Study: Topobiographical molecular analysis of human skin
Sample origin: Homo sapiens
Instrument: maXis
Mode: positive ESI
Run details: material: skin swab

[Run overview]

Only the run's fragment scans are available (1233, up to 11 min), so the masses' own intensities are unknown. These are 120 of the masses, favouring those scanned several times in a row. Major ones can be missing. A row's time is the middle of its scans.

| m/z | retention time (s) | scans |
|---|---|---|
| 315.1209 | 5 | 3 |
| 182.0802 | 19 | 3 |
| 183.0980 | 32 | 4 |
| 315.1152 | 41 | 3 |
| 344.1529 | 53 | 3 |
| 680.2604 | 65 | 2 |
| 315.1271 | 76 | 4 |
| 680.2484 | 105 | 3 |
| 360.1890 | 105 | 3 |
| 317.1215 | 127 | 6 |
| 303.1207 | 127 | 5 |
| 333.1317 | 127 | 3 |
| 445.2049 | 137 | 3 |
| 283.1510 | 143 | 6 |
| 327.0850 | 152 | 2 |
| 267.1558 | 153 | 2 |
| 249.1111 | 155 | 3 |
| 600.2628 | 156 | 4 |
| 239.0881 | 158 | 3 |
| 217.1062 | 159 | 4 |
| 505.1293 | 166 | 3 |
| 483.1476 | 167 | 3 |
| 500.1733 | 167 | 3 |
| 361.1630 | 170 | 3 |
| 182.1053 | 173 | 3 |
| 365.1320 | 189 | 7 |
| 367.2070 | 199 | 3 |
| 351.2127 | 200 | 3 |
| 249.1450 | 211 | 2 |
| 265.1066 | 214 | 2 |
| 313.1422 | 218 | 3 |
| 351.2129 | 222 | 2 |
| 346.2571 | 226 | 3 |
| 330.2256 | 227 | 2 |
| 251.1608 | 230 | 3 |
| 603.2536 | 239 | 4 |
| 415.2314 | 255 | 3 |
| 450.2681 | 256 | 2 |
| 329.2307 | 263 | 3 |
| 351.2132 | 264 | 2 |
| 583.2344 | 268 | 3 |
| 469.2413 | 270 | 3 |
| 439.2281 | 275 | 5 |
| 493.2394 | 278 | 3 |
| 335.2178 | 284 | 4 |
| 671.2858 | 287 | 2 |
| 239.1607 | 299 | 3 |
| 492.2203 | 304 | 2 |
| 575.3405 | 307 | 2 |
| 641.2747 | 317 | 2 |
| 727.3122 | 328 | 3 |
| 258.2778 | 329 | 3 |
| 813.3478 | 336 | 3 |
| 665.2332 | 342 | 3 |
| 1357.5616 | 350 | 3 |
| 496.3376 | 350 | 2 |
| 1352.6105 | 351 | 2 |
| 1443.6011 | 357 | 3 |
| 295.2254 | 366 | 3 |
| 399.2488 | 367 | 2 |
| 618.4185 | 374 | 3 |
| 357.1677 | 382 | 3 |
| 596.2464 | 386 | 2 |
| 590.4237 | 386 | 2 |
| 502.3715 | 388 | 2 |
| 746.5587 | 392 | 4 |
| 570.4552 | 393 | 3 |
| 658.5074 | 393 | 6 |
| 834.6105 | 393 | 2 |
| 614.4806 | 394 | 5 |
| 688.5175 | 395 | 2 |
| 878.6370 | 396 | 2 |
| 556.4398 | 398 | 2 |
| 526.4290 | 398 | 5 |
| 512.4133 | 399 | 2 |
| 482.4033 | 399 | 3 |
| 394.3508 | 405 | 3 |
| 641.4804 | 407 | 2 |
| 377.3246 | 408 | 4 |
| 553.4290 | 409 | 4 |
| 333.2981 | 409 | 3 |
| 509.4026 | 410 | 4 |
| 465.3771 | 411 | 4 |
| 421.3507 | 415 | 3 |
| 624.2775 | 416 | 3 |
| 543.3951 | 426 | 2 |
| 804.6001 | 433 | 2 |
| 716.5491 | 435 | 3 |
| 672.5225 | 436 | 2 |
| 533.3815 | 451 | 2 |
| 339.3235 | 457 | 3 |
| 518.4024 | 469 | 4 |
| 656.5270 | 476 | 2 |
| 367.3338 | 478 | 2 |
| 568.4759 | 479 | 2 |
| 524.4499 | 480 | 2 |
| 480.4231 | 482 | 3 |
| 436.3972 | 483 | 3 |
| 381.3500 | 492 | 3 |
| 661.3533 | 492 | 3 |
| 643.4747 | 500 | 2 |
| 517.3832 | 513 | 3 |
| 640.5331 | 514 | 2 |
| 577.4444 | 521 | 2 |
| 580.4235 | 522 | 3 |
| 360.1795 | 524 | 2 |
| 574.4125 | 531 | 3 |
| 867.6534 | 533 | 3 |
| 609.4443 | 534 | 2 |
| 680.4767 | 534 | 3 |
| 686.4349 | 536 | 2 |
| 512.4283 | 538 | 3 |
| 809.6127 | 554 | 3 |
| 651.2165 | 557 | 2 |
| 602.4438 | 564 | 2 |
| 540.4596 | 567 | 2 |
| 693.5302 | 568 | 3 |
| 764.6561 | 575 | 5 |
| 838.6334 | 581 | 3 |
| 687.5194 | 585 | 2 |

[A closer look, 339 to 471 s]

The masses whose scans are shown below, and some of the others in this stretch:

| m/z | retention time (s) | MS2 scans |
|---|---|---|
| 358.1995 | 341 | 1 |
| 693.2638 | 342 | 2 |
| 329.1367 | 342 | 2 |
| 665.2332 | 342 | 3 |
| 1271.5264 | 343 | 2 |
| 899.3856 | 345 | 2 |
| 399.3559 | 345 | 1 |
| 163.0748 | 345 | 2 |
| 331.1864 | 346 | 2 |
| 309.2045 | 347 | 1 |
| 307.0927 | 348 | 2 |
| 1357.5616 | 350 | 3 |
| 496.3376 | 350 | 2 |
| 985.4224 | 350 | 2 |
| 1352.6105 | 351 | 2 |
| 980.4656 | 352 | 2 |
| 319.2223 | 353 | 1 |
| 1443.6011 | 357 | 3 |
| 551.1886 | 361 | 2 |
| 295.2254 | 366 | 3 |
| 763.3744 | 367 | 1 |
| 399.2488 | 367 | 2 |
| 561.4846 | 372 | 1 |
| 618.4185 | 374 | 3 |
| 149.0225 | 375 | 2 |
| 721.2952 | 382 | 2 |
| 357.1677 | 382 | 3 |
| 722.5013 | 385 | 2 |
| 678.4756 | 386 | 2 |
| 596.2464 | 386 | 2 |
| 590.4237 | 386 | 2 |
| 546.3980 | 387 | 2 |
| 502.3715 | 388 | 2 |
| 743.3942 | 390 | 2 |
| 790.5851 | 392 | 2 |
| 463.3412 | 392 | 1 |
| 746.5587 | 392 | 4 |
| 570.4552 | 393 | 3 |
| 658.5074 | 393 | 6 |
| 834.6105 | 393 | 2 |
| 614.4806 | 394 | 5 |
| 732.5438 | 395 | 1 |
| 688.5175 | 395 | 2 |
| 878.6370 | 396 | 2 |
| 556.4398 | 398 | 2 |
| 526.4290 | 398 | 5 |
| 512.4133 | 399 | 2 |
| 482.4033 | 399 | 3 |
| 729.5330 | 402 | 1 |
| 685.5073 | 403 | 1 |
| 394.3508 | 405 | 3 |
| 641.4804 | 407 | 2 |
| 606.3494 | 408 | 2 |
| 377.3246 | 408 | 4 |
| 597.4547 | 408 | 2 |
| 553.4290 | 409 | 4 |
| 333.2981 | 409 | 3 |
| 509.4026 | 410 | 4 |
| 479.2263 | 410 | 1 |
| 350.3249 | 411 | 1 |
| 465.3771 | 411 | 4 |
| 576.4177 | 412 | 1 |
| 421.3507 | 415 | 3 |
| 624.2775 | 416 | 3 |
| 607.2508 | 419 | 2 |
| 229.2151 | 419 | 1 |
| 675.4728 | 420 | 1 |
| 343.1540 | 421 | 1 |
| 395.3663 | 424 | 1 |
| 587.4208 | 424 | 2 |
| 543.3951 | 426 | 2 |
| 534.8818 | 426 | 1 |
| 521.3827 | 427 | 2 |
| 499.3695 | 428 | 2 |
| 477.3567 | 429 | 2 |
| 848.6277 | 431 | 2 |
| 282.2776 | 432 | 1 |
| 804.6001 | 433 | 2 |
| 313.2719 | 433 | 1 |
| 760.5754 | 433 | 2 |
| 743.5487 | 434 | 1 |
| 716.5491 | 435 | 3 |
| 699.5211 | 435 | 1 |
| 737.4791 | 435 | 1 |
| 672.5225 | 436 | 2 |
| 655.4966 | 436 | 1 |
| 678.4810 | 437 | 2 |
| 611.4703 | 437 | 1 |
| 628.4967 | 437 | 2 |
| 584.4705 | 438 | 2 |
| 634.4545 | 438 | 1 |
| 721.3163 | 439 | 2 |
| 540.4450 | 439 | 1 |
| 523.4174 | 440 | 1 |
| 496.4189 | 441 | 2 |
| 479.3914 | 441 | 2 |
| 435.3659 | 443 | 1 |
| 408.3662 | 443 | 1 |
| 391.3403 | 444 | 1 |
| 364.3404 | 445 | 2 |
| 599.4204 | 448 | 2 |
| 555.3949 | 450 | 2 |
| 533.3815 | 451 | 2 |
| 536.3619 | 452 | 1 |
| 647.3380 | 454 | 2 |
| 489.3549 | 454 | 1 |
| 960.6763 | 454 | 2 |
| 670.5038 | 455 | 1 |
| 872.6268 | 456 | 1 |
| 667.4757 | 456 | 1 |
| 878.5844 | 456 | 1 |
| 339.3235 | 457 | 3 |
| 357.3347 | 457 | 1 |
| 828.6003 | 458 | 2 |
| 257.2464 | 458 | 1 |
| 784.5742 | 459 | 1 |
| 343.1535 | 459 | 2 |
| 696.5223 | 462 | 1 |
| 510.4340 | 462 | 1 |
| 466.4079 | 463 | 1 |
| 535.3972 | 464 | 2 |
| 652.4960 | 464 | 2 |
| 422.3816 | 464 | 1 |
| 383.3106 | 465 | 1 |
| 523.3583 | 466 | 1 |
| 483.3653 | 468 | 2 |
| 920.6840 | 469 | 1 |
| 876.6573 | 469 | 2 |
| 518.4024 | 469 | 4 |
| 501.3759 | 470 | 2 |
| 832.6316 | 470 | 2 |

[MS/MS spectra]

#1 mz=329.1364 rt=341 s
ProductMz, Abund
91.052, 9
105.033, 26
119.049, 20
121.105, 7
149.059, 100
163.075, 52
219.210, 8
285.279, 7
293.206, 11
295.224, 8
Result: Tentative composition C19H21O5+. This scan alone may not settle the call.
Annotated peaks:
  91.052: C7H7+
  105.033: C7H5O+
  119.049: C8H7O+
  149.059: C9H9O2+
  163.075: C10H11O2+

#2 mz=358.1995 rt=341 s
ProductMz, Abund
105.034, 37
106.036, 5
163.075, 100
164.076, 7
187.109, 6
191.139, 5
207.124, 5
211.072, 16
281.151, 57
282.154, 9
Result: Tentative composition C21H28NO4+. This scan alone may not settle the call.
Annotated peaks:
  105.034: C7H5O+
  163.075: C10H11O2+
  187.109: C13H15O+
  211.072: C14H11O2+
  281.151: C19H21O2+ (loss of C2H7NO2)

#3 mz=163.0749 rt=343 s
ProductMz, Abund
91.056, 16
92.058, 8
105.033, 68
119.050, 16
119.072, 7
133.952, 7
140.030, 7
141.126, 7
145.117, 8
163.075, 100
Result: Composition C10H11O2+; not identified further. This scan alone may not settle the call.
Structure candidates, most likely first:
  Allyl benzoate, C=CCOC(=O)c1ccccc1 as [M+H]+ 0.34
  Benzoylacetone, CC(=O)CC(=O)c1ccccc1 as [M+H]+ 0.10
  3-hydroxypropyl benzoate, O=C(OCCCO)c1ccccc1 as [M+H-H2O]+ 0.05
  not listed 0.51
Annotated peaks:
  105.033: C7H5O+ (loss of C3H6O)
  119.050: C8H7O+ (loss of C2H4O)
  163.075: C10H11O2+ precursor

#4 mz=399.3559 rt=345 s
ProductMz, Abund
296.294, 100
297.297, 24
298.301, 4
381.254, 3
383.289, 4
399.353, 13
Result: [M+H]+ of C23H46N2O3; probably pendecamaine, CCCCCCCCCCCCCCCC(=O)NCCC[N+](C)(C)CC(=O)[O-] or a near isomer. Class: Carboxylic acids and derivatives.
Annotated peaks:
  296.294: C19H38NO+
  399.353: C23H47N2O3+ precursor

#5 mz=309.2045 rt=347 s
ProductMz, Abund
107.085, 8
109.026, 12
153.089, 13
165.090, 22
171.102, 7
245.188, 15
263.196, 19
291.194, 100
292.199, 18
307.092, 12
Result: Tentatively the lipid FA 18:4;O2 (C18H28O4, [M+H]+).
Annotated peaks:
  107.085: C8H11+
  109.026: C6H5O2+
  153.089: C9H13O2+
  165.090: C10H13O2+
  171.102: C9H15O3+
  245.188: C17H25O+ (loss of CH2O2 + H2O)
  263.196: C17H27O2+ (loss of CH2O2)
  291.194: C18H27O3+ (loss of H2O)

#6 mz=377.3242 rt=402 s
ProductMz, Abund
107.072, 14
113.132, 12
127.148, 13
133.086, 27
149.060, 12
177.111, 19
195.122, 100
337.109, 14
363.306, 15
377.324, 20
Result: Tentative composition C21H45O5+.
Structure candidates for C21H44O5 [M+H]+, most likely first:
  2-[2-[2-(2-tridecoxyethoxy)ethoxy]ethoxy]ethanol, CCCCCCCCCCCCCOCCOCCOCCOCCO 0.37
  2-[2-[2-(2-tridecan-6-yloxyethoxy)ethoxy]ethoxy]ethanol, CCCCCCCC(CCCCC)OCCOCCOCCOCCO 0.05
  2-[2-[2-(2-tridecan-5-yloxyethoxy)ethoxy]ethoxy]ethanol, CCCCCCCCC(CCCC)OCCOCCOCCOCCO 0.05
  2-[2-[2-(2-tridecan-7-yloxyethoxy)ethoxy]ethoxy]ethanol, CCCCCCC(CCCCCC)OCCOCCOCCOCCO 0.05
  not listed 0.48
Annotated peaks:
  113.132: C8H17+
  127.148: C9H19+
  195.122: C8H19O5+
  363.306: C20H43O5+ (loss of CH2)
  377.324: C21H45O5+ precursor

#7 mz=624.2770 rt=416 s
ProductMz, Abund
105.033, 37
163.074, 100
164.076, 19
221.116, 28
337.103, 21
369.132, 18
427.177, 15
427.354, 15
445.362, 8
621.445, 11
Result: C34H42NO10+; most likely C34H38O10 as [M+NH4]+. No structure assigned. This scan alone may not settle the call.
Annotated peaks:
  105.033: C7H5O+
  163.074: C10H11O2+
  221.116: C13H17O3+
  337.103: C20H17O5+
  369.132: C21H21O6+

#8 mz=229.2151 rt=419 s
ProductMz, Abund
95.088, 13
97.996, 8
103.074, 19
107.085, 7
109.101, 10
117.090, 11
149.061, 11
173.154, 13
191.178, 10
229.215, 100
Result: Tentative composition C14H29O2+.

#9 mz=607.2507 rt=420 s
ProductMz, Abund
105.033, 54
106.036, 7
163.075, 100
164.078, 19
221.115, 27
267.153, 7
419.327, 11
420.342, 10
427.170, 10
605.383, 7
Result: Appears at about the same time as scan 7, and together they fit one molecule, C34H38O10, as [M+NH4]+ there and [M+H]+ here. The ion is then C34H39O10+.
Annotated peaks:
  105.033: C7H5O+
  163.075: C10H11O2+
  221.115: C13H17O3+

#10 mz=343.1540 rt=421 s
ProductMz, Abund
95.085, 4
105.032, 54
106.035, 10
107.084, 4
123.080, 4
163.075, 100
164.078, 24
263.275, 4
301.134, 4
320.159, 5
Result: [M+H]+ of C20H22O5; probably Di(propylene glycol) dibenzoate, CC(COCC(C)OC(=O)c1ccccc1)OC(=O)c1ccccc1 or a near isomer. Class: Benzene and substituted derivatives.
Structure candidates for C20H22O5 [M+H]+, most likely first:
  Di(propylene glycol) dibenzoate, CC(COCC(C)OC(=O)c1ccccc1)OC(=O)c1ccccc1 0.31
  2-(2-benzoyloxypropoxy)propyl benzoate, CC(COC(=O)c1ccccc1)OCC(C)OC(=O)c1ccccc1 0.11
  3-(3-benzoyloxypropoxy)propyl benzoate, O=C(OCCCOCCCOC(=O)c1ccccc1)c1ccccc1 0.10
  2-(1-benzoyloxypropan-2-yloxy)propyl benzoate, CC(COC(=O)c1ccccc1)OC(C)COC(=O)c1ccccc1 0.09
  not listed 0.39
Annotated peaks:
  95.085: C7H11+
  105.032: C7H5O+
  123.080: C8H11O+
  163.075: C10H11O2+

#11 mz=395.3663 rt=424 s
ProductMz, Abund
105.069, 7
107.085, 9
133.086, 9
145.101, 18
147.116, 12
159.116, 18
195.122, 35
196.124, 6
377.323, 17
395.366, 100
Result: Tentative composition C29H47+. This scan alone may not settle the call.
Structure candidates, most likely first:
  CCC(CCC(C)C1CCC2C3C=CC4=CC=CCC4(C)C3CCC12C)C(C)C as [M+H]+ 0.07
  Ikshusterol, CCC(CCC(C)C1CCC2C3C(O)C=C4CC(O)CCC4(C)C3CCC12C)C(C)C as [M+H-2H2O]+ 0.06
  CC=C(CCC(C)C1CCC2C3CC=C4C=CCCC4(C)C3CCC12C)C(C)C as [M+H]+ 0.06
  CCC(C=CC(C)C1CCC2C3CC=C4C=CCCC4(C)C3CCC12C)C(C)C as [M+H]+ 0.06
  not listed 0.75
Annotated peaks:
  105.069: C8H9+
  107.085: C8H11+
  145.101: C11H13+
  147.116: C11H15+
  159.116: C12H15+
  395.366: C29H47+ precursor

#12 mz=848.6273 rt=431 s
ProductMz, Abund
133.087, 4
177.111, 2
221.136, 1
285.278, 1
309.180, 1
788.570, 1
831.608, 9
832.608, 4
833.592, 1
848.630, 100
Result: C42H90NO15+; most likely C42H86O15 as [M+NH4]+. No structure assigned. Class: Organooxygen compounds. This scan alone may not settle the call.
Structure candidates for C42H86O15 [M+NH4]+, most likely first:
  CCCCCCCCCCCCCCOCCOCCOCCOCCOCCOCCOCCOCCOCCOCCOCCOCCOCCOCCO 0.40
  not listed 0.60
Annotated peaks:
  133.087: C6H13O3+
  177.111: C8H17O4+
  221.136: C10H21O5+
  285.278: C18H37O2+
  309.180: C21H25O2+
  788.570: C39H82NO14+ (loss of C3H8O)
  831.608: C42H87O15+ (loss of NH3)
  848.630: C42H90NO15+ precursor

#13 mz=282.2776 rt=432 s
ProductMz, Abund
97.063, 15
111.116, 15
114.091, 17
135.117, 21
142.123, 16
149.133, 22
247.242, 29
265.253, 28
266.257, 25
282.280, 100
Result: Likely the lipid FA 18:1 amide (C18H35NO, [M+H]+).
Annotated peaks:
  97.063: C6H9O+
  111.116: C8H15+
  114.091: C6H12NO+
  135.117: C10H15+
  142.123: C8H16NO+
  149.133: C11H17+
  247.242: C18H31+ (loss of H2O + NH3)
  265.253: C18H33O+ (loss of NH3)
  282.280: C18H36NO+ precursor

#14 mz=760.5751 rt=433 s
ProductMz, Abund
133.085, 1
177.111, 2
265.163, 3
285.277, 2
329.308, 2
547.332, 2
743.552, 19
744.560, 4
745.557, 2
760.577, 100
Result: C38H82NO13+; most likely C38H78O13 as [M+NH4]+. No structure assigned.
Structure candidates for C38H78O13 [M+NH4]+, most likely first:
  CCCCCCCCCCCCCCOCCOCCOCCOCCOCCOCCOCCOCCOCCOCCOCCOCCO 0.53
  not listed 0.47
Annotated peaks:
  133.085: C6H13O3+
  177.111: C8H17O4+
  265.163: C12H25O6+
  285.277: C18H37O2+
  547.332: C24H51O13+
  743.552: C38H79O13+ (loss of NH3)
  760.577: C38H82NO13+ precursor

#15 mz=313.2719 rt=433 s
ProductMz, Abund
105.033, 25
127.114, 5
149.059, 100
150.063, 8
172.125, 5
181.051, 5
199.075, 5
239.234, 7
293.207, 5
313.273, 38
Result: Tentative composition C19H37O3+. Another ion of the same compound would help confirm this.

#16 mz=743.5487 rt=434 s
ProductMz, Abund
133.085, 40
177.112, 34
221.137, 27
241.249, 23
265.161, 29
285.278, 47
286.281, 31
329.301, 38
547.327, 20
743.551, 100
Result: Comes out with scan 14, and the two masses fit one molecule, C38H78O13, as [M+NH4]+ there and [M+H]+ here. That would make the ion C38H79O13+.
Structure candidates for C38H78O13 [M+H]+, most likely first:
  CCCCCCCCCCCCCCOCCOCCOCCOCCOCCOCCOCCOCCOCCOCCOCCOCCO 0.31
  CCCCCCCCCCCCCCCCOC(O)COCCOCCOCCOCCOCCOCCOCCOCCOCCOCCO 0.04
  not listed 0.65
Annotated peaks:
  133.085: C6H13O3+
  177.112: C8H17O4+
  221.137: C10H21O5+
  241.249: C16H33O+
  265.161: C12H25O6+
  285.278: C18H37O2+
  329.301: C20H41O3+
  547.327: C24H51O13+
  743.551: C38H79O13+ precursor

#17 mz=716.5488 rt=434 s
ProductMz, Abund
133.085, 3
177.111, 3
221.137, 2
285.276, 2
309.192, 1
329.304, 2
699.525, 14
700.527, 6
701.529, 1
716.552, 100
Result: [M+NH4]+ of C36H74O12; a weak lead is CCCCCCCCCCCCCCOCCOCCOCCOCCOCCOCCOCCOCCOCCOCCOCCO or something close to it. Class: Organooxygen compounds.
Annotated peaks:
  133.085: C6H13O3+
  177.111: C8H17O4+
  221.137: C10H21O5+
  285.276: C18H37O2+
  329.304: C20H41O3+
  699.525: C36H75O12+ (loss of NH3)
  716.552: C36H78NO12+ precursor

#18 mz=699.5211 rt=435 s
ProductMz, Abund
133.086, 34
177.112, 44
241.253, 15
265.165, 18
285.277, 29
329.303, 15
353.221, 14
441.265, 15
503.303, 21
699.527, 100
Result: Appears at about the same time as scan 17, and together they fit one molecule, C36H74O12, as [M+NH4]+ there and [M+H]+ here. So this ion is probably C36H75O12+.
Annotated peaks:
  133.086: C6H13O3+
  177.112: C8H17O4+
  241.253: C16H33O+
  265.165: C12H25O6+
  285.277: C18H37O2+
  329.303: C20H41O3+
  441.265: C20H41O10+
  503.303: C22H47O12+
  699.527: C36H75O12+ precursor

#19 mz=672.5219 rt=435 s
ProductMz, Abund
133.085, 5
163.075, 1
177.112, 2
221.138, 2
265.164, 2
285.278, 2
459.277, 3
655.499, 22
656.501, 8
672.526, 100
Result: C34H74NO11+; most likely C34H70O11 as [M+NH4]+. No structure assigned. Class: Organooxygen compounds.
Structure candidates for C34H70O11 [M+NH4]+, most likely first:
  CCCCCCCCCCCCCCOCCOCCOCCOCCOCCOCCOCCOCCOCCOCCO 0.45
  not listed 0.55
Annotated peaks:
  133.085: C6H13O3+
  163.075: C10H11O2+
  177.112: C8H17O4+
  221.138: C10H21O5+
  265.164: C12H25O6+
  285.278: C18H37O2+
  459.277: C20H43O11+
  655.499: C34H71O11+ (loss of NH3)
  672.526: C34H74NO11+ precursor

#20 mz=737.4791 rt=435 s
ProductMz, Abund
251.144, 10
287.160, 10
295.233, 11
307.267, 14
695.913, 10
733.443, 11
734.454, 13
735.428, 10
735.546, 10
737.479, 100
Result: Appears at about the same time as scan 17, and the two masses fit one molecule, C36H74O12, as [M+NH4]+ there and [M+K]+ here. The ion is then C36H74KO12+.

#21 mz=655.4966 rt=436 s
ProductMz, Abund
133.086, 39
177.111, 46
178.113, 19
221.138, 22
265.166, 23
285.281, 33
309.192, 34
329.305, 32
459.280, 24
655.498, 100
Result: Elutes with scan 19, and the two masses fit one molecule, C34H70O11, as [M+NH4]+ there and [M+H]+ here. That would make the ion C34H71O11+.
Structure candidates for C34H70O11 [M+H]+, most likely first:
  CCCCCCCCCCCCCCOCCOCCOCCOCCOCCOCCOCCOCCOCCOCCO 0.37
  not listed 0.63
Annotated peaks:
  133.086: C6H13O3+
  177.111: C8H17O4+
  221.138: C10H21O5+
  265.166: C12H25O6+
  309.192: C14H29O7+
  329.305: C20H41O3+
  459.280: C20H43O11+
  655.498: C34H71O11+ precursor

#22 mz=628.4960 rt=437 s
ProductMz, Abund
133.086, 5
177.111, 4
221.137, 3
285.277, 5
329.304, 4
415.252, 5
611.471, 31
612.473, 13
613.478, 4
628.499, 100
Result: [M+NH4]+ of C32H66O10; a weak lead is CCCCCCCCCCCCCCOCCOCCOCCOCCOCCOCCOCCOCCOCCO or something close to it. Class: Organooxygen compounds.
Annotated peaks:
  133.086: C6H13O3+
  177.111: C8H17O4+
  221.137: C10H21O5+
  285.277: C18H37O2+
  329.304: C20H41O3+
  415.252: C18H39O10+
  611.471: C32H67O10+ (loss of NH3)
  628.499: C32H70NO10+ precursor

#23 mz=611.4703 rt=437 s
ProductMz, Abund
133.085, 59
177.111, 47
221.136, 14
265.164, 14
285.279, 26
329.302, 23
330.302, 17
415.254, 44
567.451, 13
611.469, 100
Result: Comes out with scan 22, and together they fit one molecule, C32H66O10, as [M+NH4]+ there and [M+H]+ here. That would make the ion C32H67O10+.
Structure candidates for C32H66O10 [M+H]+, most likely first:
  CCCCCCCCCCCCCCOCCOCCOCCOCCOCCOCCOCCOCCOCCO 0.38
  CC(C)(C)OCCCCCCCCCCCCOCCOCCOCCOCCOCCOCCOCCOCCO 0.05
  CCCCCCCCCCCCOCCCCOCCOCCOCCOCCOCCOCCOCCOCCO 0.04
  not listed 0.53
Annotated peaks:
  133.085: C6H13O3+
  177.111: C8H17O4+
  221.136: C10H21O5+
  265.164: C12H25O6+
  285.279: C18H37O2+
  329.302: C20H41O3+
  415.254: C18H39O10+
  611.469: C32H67O10+ precursor

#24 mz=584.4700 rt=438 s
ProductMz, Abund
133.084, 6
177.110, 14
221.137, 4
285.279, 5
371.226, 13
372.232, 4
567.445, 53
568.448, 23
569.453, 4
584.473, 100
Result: [M+NH4]+ of C30H62O9; a weak lead is CCCCCCCCCCCCCCOCCOCCOCCOCCOCCOCCOCCOCCO or something close to it. Class: Organooxygen compounds.
Annotated peaks:
  133.084: C6H13O3+
  177.110: C8H17O4+
  221.137: C10H21O5+
  285.279: C18H37O2+
  371.226: C16H35O9+
  567.445: C30H63O9+ (loss of NH3)
  584.473: C30H66NO9+ precursor

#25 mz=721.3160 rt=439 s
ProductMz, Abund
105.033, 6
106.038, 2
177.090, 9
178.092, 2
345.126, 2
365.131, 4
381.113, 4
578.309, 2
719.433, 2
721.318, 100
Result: C38H50NaO12+; most likely C38H50O12 as [M+Na]+. No structure assigned. This scan alone may not settle the call.
Annotated peaks:
  105.033: C7H5O+
  177.090: C11H13O2+
  721.318: C38H50NaO12+ precursor

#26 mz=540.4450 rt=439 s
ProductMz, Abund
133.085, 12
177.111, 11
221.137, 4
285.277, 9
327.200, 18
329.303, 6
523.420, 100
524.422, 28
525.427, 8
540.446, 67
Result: [M+NH4]+ of C28H58O8; a weak lead is CCCCCCCCCCCCCCOCCOCCOCCOCCOCCOCCOCCO or something close to it. Class: Organooxygen compounds.
Annotated peaks:
  285.277: C18H37O2+
  327.200: C14H31O8+
  523.420: C28H59O8+ (loss of NH3)
  540.446: C28H62NO8+ precursor

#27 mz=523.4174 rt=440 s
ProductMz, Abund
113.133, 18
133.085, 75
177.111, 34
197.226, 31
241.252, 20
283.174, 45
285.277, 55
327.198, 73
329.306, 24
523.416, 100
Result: Comes out with scan 26, and the two masses fit one molecule, C28H58O8, as [M+NH4]+ there and [M+H]+ here. The ion is then C28H59O8+.
Structure candidates for C28H58O8 [M+H]+, most likely first:
  CCCCCCCCCCCCCCOCCOCCOCCOCCOCCOCCOCCO 0.38
  CC(C)(C)OCCCCCCCCCCCCOCCOCCOCCOCCOCCOCCO 0.04
  not listed 0.58
Annotated peaks:
  113.133: C8H17+
  197.226: C14H29+
  241.252: C16H33O+
  283.174: C12H27O7+
  285.277: C18H37O2+
  327.198: C14H31O8+
  329.306: C20H41O3+
  523.416: C28H59O8+ precursor

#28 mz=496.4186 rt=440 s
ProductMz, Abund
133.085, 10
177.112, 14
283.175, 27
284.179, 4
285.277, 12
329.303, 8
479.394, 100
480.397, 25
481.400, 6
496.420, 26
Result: [M+NH4]+ of C26H54O7; a weak lead is 3,6,9,12,15,18-Hexaoxadotriacontan-1-ol, CCCCCCCCCCCCCCOCCOCCOCCOCCOCCOCCO or something close to it. Class: Organooxygen compounds.
Annotated peaks:
  283.175: C12H27O7+
  479.394: C26H55O7+ (loss of NH3)
  496.420: C26H58NO7+ precursor

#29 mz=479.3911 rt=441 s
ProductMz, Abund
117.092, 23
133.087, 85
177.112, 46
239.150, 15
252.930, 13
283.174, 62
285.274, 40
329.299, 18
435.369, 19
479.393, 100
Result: Appears at about the same time as scan 28, and together they fit one molecule, C26H54O7, as [M+NH4]+ there and [M+H]+ here. That would make the ion C26H55O7+.
Structure candidates for C26H54O7 [M+H]+, most likely first:
  3,6,9,12,15,18-Hexaoxadotriacontan-1-ol, CCCCCCCCCCCCCCOCCOCCOCCOCCOCCOCCO 0.38
  CC(C)(C)OCCCCCCCCCCCCOCCOCCOCCOCCOCCO 0.05
  not listed 0.57
Annotated peaks:
  117.092: C6H13O2+
  239.150: C10H23O6+
  283.174: C12H27O7+
  285.274: C18H37O2+
  329.299: C20H41O3+
  435.369: C24H51O6+ (loss of C2H4O)
  479.393: C26H55O7+ precursor

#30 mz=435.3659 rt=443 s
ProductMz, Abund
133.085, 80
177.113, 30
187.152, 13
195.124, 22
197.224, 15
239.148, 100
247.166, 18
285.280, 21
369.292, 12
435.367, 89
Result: Tentative composition C24H51O6+. This scan alone may not settle the call.
Structure candidates for C24H50O6 [M+H]+, most likely first:
  CCCCCCCCCCCCCCOCCOCCOCCOCCOCCO 0.35
  not listed 0.65
Annotated peaks:
  195.124: C8H19O5+
  197.224: C14H29+
  239.148: C10H23O6+
  285.280: C18H37O2+
  435.367: C24H51O6+ precursor

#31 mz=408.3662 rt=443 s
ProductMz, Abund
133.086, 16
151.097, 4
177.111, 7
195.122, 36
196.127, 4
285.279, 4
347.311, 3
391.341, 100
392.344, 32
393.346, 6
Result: [M+NH4]+ of C22H46O5; a weak lead is 2-[2-[2-(2-tetradecoxyethoxy)ethoxy]ethoxy]ethanol, CCCCCCCCCCCCCCOCCOCCOCCOCCO or something close to it.
Annotated peaks:
  195.122: C8H19O5+
  391.341: C22H47O5+ (loss of NH3)

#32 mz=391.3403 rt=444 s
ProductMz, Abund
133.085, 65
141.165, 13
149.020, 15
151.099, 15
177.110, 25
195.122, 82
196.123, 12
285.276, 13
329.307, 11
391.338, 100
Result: Comes out with scan 31, and together they fit one molecule, C22H46O5, as [M+NH4]+ there and [M+H]+ here. The ion is then C22H47O5+.
Structure candidates for C22H46O5 [M+H]+, most likely first:
  2-[2-[2-(2-tetradecoxyethoxy)ethoxy]ethoxy]ethanol, CCCCCCCCCCCCCCOCCOCCOCCOCCO 0.18
  not listed 0.82
Annotated peaks:
  141.165: C10H21+
  195.122: C8H19O5+
  285.276: C18H37O2+
  391.338: C22H47O5+ precursor

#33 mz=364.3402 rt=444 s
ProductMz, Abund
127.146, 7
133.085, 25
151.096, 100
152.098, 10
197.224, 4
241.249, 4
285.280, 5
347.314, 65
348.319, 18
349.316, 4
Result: C20H46NO4+; most likely C20H42O4 as [M+NH4]+. No structure assigned.
Structure candidates for C20H42O4 [M+NH4]+, most likely first:
  2-[2-(2-tetradecoxyethoxy)ethoxy]ethanol, CCCCCCCCCCCCCCOCCOCCOCCO 0.45
  CC(C)CCCCCCCCCCCOCCOCCOCCO (in silico) 0.04
  not listed 0.51
Annotated peaks:
  127.146: C9H19+
  151.096: C6H15O4+
  285.280: C18H37O2+
  347.314: C20H43O4+ (loss of NH3)

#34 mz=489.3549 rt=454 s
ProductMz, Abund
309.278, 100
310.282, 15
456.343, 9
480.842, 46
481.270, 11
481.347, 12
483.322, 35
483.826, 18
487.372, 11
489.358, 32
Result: Tentative composition C28H50NaO5+. Another ion of the same compound would help confirm this.

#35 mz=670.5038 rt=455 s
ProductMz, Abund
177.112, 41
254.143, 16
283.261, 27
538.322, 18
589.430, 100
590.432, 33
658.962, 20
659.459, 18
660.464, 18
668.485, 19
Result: Tentative composition C34H72NO11+. This scan alone may not settle the call.

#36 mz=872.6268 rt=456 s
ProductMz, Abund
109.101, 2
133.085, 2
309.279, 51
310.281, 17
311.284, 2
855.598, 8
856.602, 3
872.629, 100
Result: C44H90NO15+; most likely C44H86O15 as [M+NH4]+. No structure assigned. This scan alone may not settle the call.
Structure candidates for C44H86O15 [M+NH4]+, most likely first:
  CCCCCCCCC=CCCCCCCCC(=O)OCCOCCOCCOCCOCCOCCOCCOCCOCCOCCOCCOCCOCCO (in silico) 0.14
  not listed 0.86
Annotated peaks:
  309.279: C20H37O2+
  855.598: C44H87O15+ (loss of NH3)
  872.629: C44H90NO15+ precursor

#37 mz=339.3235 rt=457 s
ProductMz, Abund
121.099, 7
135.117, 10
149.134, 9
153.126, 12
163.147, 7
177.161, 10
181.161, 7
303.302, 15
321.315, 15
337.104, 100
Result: Tentative composition C22H43O2+.

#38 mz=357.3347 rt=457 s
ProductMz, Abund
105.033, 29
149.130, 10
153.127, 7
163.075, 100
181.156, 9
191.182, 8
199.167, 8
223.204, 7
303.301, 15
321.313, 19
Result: Tentative composition C22H45O3+.

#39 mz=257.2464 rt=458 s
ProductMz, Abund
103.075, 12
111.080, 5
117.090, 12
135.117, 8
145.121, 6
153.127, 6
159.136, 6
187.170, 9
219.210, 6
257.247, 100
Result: Tentative composition C16H33O2+.
Annotated peaks:
  103.075: C5H11O2+
  111.080: C7H11O+
  117.090: C6H13O2+
  135.117: C10H15+
  145.121: C8H17O2+
  159.136: C9H19O2+ (loss of C7H14)
  187.170: C11H23O2+ (loss of C5H10)
  257.247: C16H33O2+ precursor

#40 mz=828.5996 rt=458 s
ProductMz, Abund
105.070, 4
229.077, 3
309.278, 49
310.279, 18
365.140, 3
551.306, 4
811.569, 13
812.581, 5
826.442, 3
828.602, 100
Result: [M+NH4]+ of C42H82O14; a weak lead is CCCCCCCCC=CCCCCCCCC(=O)OCCOCCOCCOCCOCCOCCOCCOCCOCCOCCOCCOCCO or something close to it. This scan alone may not settle the call.
Annotated peaks:
  105.070: C8H9+
  309.278: C20H37O2+
  811.569: C42H83O14+ (loss of NH3)
  828.602: C42H86NO14+ precursor

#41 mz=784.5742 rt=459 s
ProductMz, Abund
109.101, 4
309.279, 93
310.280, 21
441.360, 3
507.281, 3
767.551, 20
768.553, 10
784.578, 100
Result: C40H82NO13+; most likely C40H78O13 as [M+NH4]+. No structure assigned.
Structure candidates for C40H78O13 [M+NH4]+, most likely first:
  CCCCCCCCC=CCCCCCCCC(=O)OCCOCCOCCOCCOCCOCCOCCOCCOCCOCCOCCO (in silico) 0.20
  not listed 0.80
Annotated peaks:
  109.101: C8H13+
  309.279: C20H37O2+
  767.551: C40H79O13+ (loss of NH3)
  784.578: C40H82NO13+ precursor

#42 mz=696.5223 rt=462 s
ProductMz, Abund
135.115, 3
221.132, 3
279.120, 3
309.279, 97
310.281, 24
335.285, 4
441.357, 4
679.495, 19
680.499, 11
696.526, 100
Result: [M+NH4]+ of C36H70O11; a weak lead is CCCCCCCCC=CCCCCCCCC(=O)OCCOCCOCCOCCOCCOCCOCCOCCOCCO or something close to it.
Annotated peaks:
  309.279: C20H37O2+
  679.495: C36H71O11+ (loss of NH3)
  680.499: C35H70NO11+ (loss of CH4)
  696.526: C36H74NO11+ precursor

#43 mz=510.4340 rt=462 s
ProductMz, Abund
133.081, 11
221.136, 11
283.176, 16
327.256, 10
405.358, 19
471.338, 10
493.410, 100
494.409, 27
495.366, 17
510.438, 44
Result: [M+NH4]+ of C27H56O7; a weak lead is CCCCCCCCCCCCCCCOCCOCCOCCOCCOCCOCCO or something close to it. Class: Organooxygen compounds. This scan alone may not settle the call.
Annotated peaks:
  283.176: C12H27O7+
  493.410: C27H57O7+ (loss of NH3)
  510.438: C27H60NO7+ precursor

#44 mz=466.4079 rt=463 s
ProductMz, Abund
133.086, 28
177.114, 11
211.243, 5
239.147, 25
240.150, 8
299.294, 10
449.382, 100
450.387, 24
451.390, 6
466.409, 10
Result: C25H56NO6+; most likely C25H52O6 as [M+NH4]+. No structure assigned.
Structure candidates for C25H52O6 [M+NH4]+, most likely first:
  CCCCCCCCCCCCCCCOCCOCCOCCOCCOCCO 0.48
  CC(C)CCCC(C)CCCC(C)CCOCCOCCOCCOCCOCCO 0.04
  not listed 0.48
Annotated peaks:
  211.243: C15H31+
  239.147: C10H23O6+
  449.382: C25H53O6+ (loss of NH3)
  466.409: C25H56NO6+ precursor

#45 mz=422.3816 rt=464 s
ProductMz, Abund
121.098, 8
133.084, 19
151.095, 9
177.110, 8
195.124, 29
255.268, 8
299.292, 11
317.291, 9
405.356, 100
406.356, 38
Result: Tentative composition C23H52NO5+. This scan alone may not settle the call.
Structure candidates for C23H48O5 [M+NH4]+, most likely first:
  2-[2-[2-(2-pentadecoxyethoxy)ethoxy]ethoxy]ethanol, CCCCCCCCCCCCCCCOCCOCCOCCOCCO 0.27
  not listed 0.73
Annotated peaks:
  151.095: C6H15O4+
  405.356: C23H49O5+ (loss of NH3)

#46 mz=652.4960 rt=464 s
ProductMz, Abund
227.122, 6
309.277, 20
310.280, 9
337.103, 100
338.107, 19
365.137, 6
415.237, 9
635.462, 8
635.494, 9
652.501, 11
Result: Composition C34H70NO10+; not identified further. This scan alone may not settle the call.

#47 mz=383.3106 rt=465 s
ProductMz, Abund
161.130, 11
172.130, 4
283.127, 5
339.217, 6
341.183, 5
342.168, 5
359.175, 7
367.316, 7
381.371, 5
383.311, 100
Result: Tentative composition C21H44NaO4+. Another ion of the same compound would help confirm this.

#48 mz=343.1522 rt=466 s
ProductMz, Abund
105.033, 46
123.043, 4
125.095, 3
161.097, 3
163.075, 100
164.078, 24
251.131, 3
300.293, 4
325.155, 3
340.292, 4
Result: [M+H]+ of C20H22O5; probably Di(propylene glycol) dibenzoate, CC(COCC(C)OC(=O)c1ccccc1)OC(=O)c1ccccc1 or a near isomer. Class: Benzene and substituted derivatives.
Structure candidates for C20H22O5 [M+H]+, most likely first:
  Di(propylene glycol) dibenzoate, CC(COCC(C)OC(=O)c1ccccc1)OC(=O)c1ccccc1 0.31
  2-(2-benzoyloxypropoxy)propyl benzoate, CC(COC(=O)c1ccccc1)OCC(C)OC(=O)c1ccccc1 0.11
  3-(3-benzoyloxypropoxy)propyl benzoate, O=C(OCCCOCCCOC(=O)c1ccccc1)c1ccccc1 0.10
  2-(1-benzoyloxypropan-2-yloxy)propyl benzoate, CC(COC(=O)c1ccccc1)OC(C)COC(=O)c1ccccc1 0.09
  not listed 0.39
Annotated peaks:
  105.033: C7H5O+
  163.075: C10H11O2+

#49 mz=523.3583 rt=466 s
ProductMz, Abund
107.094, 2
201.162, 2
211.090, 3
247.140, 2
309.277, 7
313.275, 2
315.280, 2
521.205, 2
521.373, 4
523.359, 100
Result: Composition C28H52NaO7+; not identified further. Another ion of the same compound would help confirm this.

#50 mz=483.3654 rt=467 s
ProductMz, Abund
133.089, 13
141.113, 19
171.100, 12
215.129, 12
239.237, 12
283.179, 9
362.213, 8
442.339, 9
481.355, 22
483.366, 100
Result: Tentative composition C28H51O6+. Possibly formed in the source.

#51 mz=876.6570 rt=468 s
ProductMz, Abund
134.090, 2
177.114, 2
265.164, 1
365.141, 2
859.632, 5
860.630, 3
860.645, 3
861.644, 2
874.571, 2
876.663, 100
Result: Composition C44H94NO15+; not identified further. This scan alone may not settle the call.
Annotated peaks:
  265.164: C12H25O6+
  365.141: C15H25O10+
  859.632: C44H91O15+ (loss of NH3)
  860.630: C43H90NO15+ (loss of CH4)
  876.663: C44H94NO15+ precursor

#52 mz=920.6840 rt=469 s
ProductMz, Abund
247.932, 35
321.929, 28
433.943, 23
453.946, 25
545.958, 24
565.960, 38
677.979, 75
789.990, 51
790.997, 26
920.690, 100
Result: Tentative composition C46H96NO16+. What was isolated is the M+2 isotope of that ion.

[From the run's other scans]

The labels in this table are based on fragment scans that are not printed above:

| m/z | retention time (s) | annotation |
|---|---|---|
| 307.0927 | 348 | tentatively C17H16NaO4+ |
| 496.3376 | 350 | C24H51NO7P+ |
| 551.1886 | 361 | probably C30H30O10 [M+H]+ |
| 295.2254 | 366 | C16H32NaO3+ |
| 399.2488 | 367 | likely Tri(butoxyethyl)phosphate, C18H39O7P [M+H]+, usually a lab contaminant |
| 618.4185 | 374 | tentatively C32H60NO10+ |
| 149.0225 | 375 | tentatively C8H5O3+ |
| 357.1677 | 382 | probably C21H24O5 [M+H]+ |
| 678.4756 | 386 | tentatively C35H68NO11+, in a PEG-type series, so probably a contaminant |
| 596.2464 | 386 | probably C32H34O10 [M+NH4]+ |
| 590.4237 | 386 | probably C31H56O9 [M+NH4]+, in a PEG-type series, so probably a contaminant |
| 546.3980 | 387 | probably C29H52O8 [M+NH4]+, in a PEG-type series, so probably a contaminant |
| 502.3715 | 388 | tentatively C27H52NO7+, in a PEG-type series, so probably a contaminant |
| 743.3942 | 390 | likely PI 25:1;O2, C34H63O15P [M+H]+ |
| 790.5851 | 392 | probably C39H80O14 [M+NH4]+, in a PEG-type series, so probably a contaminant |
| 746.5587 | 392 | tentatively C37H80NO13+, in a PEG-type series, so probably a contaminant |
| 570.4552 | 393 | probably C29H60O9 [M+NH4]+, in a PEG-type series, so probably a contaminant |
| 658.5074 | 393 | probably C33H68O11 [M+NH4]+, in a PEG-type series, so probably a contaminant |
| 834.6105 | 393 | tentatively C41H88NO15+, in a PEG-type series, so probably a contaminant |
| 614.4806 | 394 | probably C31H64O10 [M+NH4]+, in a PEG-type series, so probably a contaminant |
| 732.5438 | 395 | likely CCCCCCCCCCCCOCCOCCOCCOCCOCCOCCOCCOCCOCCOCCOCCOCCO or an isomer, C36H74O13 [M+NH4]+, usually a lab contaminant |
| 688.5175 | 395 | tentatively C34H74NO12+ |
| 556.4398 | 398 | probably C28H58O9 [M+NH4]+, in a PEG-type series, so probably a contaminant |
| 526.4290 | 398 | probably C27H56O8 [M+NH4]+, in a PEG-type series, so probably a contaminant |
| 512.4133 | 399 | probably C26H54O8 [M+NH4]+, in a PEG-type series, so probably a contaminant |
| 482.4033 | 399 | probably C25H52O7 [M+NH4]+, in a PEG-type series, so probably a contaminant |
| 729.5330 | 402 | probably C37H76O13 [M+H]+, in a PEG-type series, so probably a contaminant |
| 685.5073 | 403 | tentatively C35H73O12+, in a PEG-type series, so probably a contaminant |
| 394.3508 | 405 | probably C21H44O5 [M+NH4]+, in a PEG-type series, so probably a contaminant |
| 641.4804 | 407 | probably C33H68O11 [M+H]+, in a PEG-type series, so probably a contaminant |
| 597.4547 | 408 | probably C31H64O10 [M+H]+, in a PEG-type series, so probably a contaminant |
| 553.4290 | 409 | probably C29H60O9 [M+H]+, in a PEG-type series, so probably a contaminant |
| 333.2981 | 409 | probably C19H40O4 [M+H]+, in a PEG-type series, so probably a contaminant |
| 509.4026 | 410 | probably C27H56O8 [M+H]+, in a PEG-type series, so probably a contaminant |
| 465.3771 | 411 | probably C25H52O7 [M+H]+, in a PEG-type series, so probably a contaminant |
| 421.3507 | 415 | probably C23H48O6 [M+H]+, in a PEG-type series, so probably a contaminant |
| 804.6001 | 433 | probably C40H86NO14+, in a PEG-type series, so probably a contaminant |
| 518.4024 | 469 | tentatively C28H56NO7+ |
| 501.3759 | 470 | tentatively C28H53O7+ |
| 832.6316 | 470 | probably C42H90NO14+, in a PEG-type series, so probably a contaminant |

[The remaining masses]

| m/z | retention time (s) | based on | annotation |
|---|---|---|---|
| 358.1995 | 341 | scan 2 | tentatively C21H28NO4+ |
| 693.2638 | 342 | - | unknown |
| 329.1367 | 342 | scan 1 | tentatively C19H21O5+ |
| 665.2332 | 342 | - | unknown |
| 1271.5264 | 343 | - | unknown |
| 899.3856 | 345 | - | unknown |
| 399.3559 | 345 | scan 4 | likely pendecamaine or an isomer, C23H46N2O3 [M+H]+, usually a lab contaminant |
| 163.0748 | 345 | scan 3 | probably C10H11O2+ |
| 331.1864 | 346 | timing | probably [M+Na]+ of the molecule that gives 309.2045 (tentatively FA 18:4;O2) |
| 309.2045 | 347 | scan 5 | tentatively FA 18:4;O2, C18H28O4 [M+H]+ |
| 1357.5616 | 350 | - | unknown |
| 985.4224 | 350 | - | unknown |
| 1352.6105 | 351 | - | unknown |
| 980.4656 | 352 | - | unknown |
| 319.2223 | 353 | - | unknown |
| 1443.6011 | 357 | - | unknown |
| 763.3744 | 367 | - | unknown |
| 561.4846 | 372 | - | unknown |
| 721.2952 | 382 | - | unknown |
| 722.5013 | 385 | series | probably an ethoxylated polymer, one of a series 44.026 Da apart in neutral mass |
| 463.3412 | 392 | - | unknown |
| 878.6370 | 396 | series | probably an ethoxylated polymer, one of a series 44.026 Da apart in neutral mass |
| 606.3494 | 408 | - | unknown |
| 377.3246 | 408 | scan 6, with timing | probably [M+H]+ of the molecule that gives 394.3508 (C21H44O5), in a PEG-type series, so probably a contaminant |
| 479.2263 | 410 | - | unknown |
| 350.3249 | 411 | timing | probably [M+NH4]+ of the molecule that gives 333.2981 (C19H40O4), in a PEG-type series, so probably a contaminant |
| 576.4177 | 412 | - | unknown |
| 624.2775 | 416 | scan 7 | probably C34H38O10 [M+NH4]+ |
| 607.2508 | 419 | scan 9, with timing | probably [M+H]+ of the molecule that gives 624.2775 (C34H38O10) |
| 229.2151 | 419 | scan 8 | tentatively C14H29O2+ |
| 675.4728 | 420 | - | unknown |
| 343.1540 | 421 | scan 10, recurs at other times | likely Di(propylene glycol) dibenzoate or an isomer, C20H22O5 [M+H]+, usually a lab contaminant (perhaps background, or a peak's tail) |
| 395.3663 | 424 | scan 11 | tentatively C29H47+ |
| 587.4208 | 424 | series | probably an ethoxylated polymer, one of a series 44.026 Da apart in neutral mass |
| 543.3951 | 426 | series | probably an ethoxylated polymer, one of a series 44.026 Da apart in neutral mass |
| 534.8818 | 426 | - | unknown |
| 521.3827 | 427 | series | probably an ethoxylated polymer, one of a series 44.026 Da apart in neutral mass |
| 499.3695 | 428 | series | probably an ethoxylated polymer, one of a series 44.026 Da apart in neutral mass |
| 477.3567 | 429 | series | probably an ethoxylated polymer, one of a series 44.026 Da apart in neutral mass |
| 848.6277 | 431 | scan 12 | probably C42H86O15 [M+NH4]+, in a PEG-type series, so probably a contaminant |
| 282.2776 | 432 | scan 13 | likely FA 18:1 amide, C18H35NO [M+H]+, usually a lab contaminant |
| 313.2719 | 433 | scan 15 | tentatively C19H37O3+ |
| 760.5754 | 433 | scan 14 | probably C38H78O13 [M+NH4]+, in a PEG-type series, so probably a contaminant |
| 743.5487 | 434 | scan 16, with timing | probably [M+H]+ of the molecule that gives 760.5754 (C38H78O13), in a PEG-type series, so probably a contaminant |
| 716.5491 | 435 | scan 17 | tentatively CCCCCCCCCCCCCCOCCOCCOCCOCCOCCOCCOCCOCCOCCOCCOCCO or an isomer, C36H74O12 [M+NH4]+, usually a lab contaminant |
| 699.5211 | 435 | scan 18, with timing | probably [M+H]+ of the molecule that gives 716.5491 (C36H74O12), usually a lab contaminant |
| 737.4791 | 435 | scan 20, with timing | probably [M+K]+ of the molecule that gives 716.5491 (C36H74O12), usually a lab contaminant |
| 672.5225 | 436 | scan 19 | probably C34H70O11 [M+NH4]+, in a PEG-type series, so probably a contaminant |
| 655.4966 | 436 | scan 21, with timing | probably [M+H]+ of the molecule that gives 672.5225 (C34H70O11), in a PEG-type series, so probably a contaminant |
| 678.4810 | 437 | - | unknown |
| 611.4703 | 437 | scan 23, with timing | probably [M+H]+ of the molecule that gives 628.4967 (tentatively CCCCCCCCCCCCCCOCCOCCOCCOCCOCCOCCOCCOCCOCCO or an isomer), usually a lab contaminant |
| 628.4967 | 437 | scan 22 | tentatively CCCCCCCCCCCCCCOCCOCCOCCOCCOCCOCCOCCOCCOCCO or an isomer, C32H66O10 [M+NH4]+, usually a lab contaminant |
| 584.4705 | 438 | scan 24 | tentatively CCCCCCCCCCCCCCOCCOCCOCCOCCOCCOCCOCCOCCO or an isomer, C30H62O9 [M+NH4]+, usually a lab contaminant |
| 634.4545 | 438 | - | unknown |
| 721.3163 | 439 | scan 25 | probably C38H50O12 [M+Na]+ |
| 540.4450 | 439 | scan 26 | tentatively CCCCCCCCCCCCCCOCCOCCOCCOCCOCCOCCOCCO or an isomer, C28H58O8 [M+NH4]+, usually a lab contaminant |
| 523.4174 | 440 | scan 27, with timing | probably [M+H]+ of the molecule that gives 540.4450 (tentatively CCCCCCCCCCCCCCOCCOCCOCCOCCOCCOCCOCCO or an isomer), usually a lab contaminant |
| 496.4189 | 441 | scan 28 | tentatively 3,6,9,12,15,18-Hexaoxadotriacontan-1-ol or an isomer, C26H54O7 [M+NH4]+, usually a lab contaminant |
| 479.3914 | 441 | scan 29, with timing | probably [M+H]+ of the molecule that gives 496.4189 (tentatively 3,6,9,12,15,18-Hexaoxadotriacontan-1-ol or an isomer), usually a lab contaminant |
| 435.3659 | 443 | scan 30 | tentatively C24H51O6+ |
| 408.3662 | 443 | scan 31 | tentatively 2-[2-[2-(2-tetradecoxyethoxy)ethoxy]ethoxy]ethanol or an isomer, C22H46O5 [M+NH4]+, usually a lab contaminant |
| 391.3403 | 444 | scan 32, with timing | probably [M+H]+ of the molecule that gives 408.3662 (C22H46O5), usually a lab contaminant |
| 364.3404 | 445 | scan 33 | probably C20H42O4 [M+NH4]+ |
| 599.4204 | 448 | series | probably an ethoxylated polymer, one of a series 44.026 Da apart in neutral mass |
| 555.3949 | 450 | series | probably an ethoxylated polymer, one of a series 44.026 Da apart in neutral mass |
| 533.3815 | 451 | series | probably an ethoxylated polymer, one of a series 44.026 Da apart in neutral mass |
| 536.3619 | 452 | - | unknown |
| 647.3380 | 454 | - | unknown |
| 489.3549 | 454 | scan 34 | tentatively C28H50NaO5+, in a PEG-type series, so probably a contaminant |
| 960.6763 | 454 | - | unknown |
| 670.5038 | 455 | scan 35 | tentatively C34H72NO11+ |
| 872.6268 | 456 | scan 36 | probably C44H86O15 [M+NH4]+ |
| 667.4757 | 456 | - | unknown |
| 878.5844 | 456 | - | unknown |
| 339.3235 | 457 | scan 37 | tentatively C22H43O2+ |
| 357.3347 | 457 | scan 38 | tentatively C22H45O3+ |
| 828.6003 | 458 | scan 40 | tentatively CCCCCCCCC=CCCCCCCCC(=O)OCCOCCOCCOCCOCCOCCOCCOCCOCCOCCOCCOCCO or an isomer, C42H82O14 [M+NH4]+, usually a lab contaminant |
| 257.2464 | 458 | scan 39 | tentatively C16H33O2+ |
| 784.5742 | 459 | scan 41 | probably C40H78O13 [M+NH4]+ |
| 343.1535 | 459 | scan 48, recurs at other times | likely Di(propylene glycol) dibenzoate or an isomer, C20H22O5 [M+H]+, usually a lab contaminant (perhaps background, or a peak's tail) |
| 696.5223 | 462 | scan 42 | tentatively CCCCCCCCC=CCCCCCCCC(=O)OCCOCCOCCOCCOCCOCCOCCOCCOCCO or an isomer, C36H70O11 [M+NH4]+, usually a lab contaminant |
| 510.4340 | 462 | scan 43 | tentatively CCCCCCCCCCCCCCCOCCOCCOCCOCCOCCOCCO or an isomer, C27H56O7 [M+NH4]+, usually a lab contaminant |
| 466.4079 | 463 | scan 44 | probably C25H52O6 [M+NH4]+ |
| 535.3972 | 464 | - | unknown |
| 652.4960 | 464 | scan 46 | probably C34H70NO10+ |
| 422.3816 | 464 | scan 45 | tentatively C23H52NO5+ |
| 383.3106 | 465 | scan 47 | tentatively C21H44NaO4+ |
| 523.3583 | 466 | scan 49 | probably C28H52NaO7+ |
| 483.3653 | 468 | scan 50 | tentatively C28H51O6+ |
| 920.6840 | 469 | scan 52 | perhaps an isotope peak of C46H96NO16+, in a PEG-type series, so probably a contaminant |
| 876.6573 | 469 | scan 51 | probably C44H94NO15+, in a PEG-type series, so probably a contaminant |

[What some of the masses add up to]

- At 347 s, 2 masses probably come from one molecule, tentatively FA 18:4;O2 (C18H28O4): 309.2045 [M+H]+ and 331.1864 [M+Na]+.
- At 405 s, 2 masses probably come from one molecule, C21H44O5, in a PEG-type series, so probably a contaminant: 394.3508 [M+NH4]+ and 377.3246 [M+H]+.
- At 409 s, 2 masses probably come from one molecule, C19H40O4, in a PEG-type series, so probably a contaminant: 333.2981 [M+H]+ and 350.3249 [M+NH4]+.
- At 416 s, 2 masses probably come from one molecule, C34H38O10: 624.2775 [M+NH4]+ and 607.2508 [M+H]+.
- At 433 s, 2 masses probably come from one molecule, C38H78O13, in a PEG-type series, so probably a contaminant: 760.5754 [M+NH4]+ and 743.5487 [M+H]+.
- At 435 s, 3 masses probably come from one molecule, tentatively CCCCCCCCCCCCCCOCCOCCOCCOCCOCCOCCOCCOCCOCCOCCOCCO or an isomer (C36H74O12), usually a lab contaminant: 716.5491 [M+NH4]+, 699.5211 [M+H]+ and 737.4791 [M+K]+.
- At 436 s, 2 masses probably come from one molecule, C34H70O11, in a PEG-type series, so probably a contaminant: 672.5225 [M+NH4]+ and 655.4966 [M+H]+.
- At 437 s, 2 masses probably come from one molecule, tentatively CCCCCCCCCCCCCCOCCOCCOCCOCCOCCOCCOCCOCCOCCO or an isomer (C32H66O10), usually a lab contaminant: 628.4967 [M+NH4]+ and 611.4703 [M+H]+.
- At 439 s, 2 masses probably come from one molecule, tentatively CCCCCCCCCCCCCCOCCOCCOCCOCCOCCOCCOCCO or an isomer (C28H58O8), usually a lab contaminant: 540.4450 [M+NH4]+ and 523.4174 [M+H]+.
- At 441 s, 2 masses probably come from one molecule, tentatively 3,6,9,12,15,18-Hexaoxadotriacontan-1-ol or an isomer (C26H54O7), usually a lab contaminant: 496.4189 [M+NH4]+ and 479.3914 [M+H]+.
- At 443 s, 2 masses probably come from one molecule, tentatively 2-[2-[2-(2-tetradecoxyethoxy)ethoxy]ethoxy]ethanol or an isomer (C22H46O5), usually a lab contaminant: 408.3662 [M+NH4]+ and 391.3403 [M+H]+.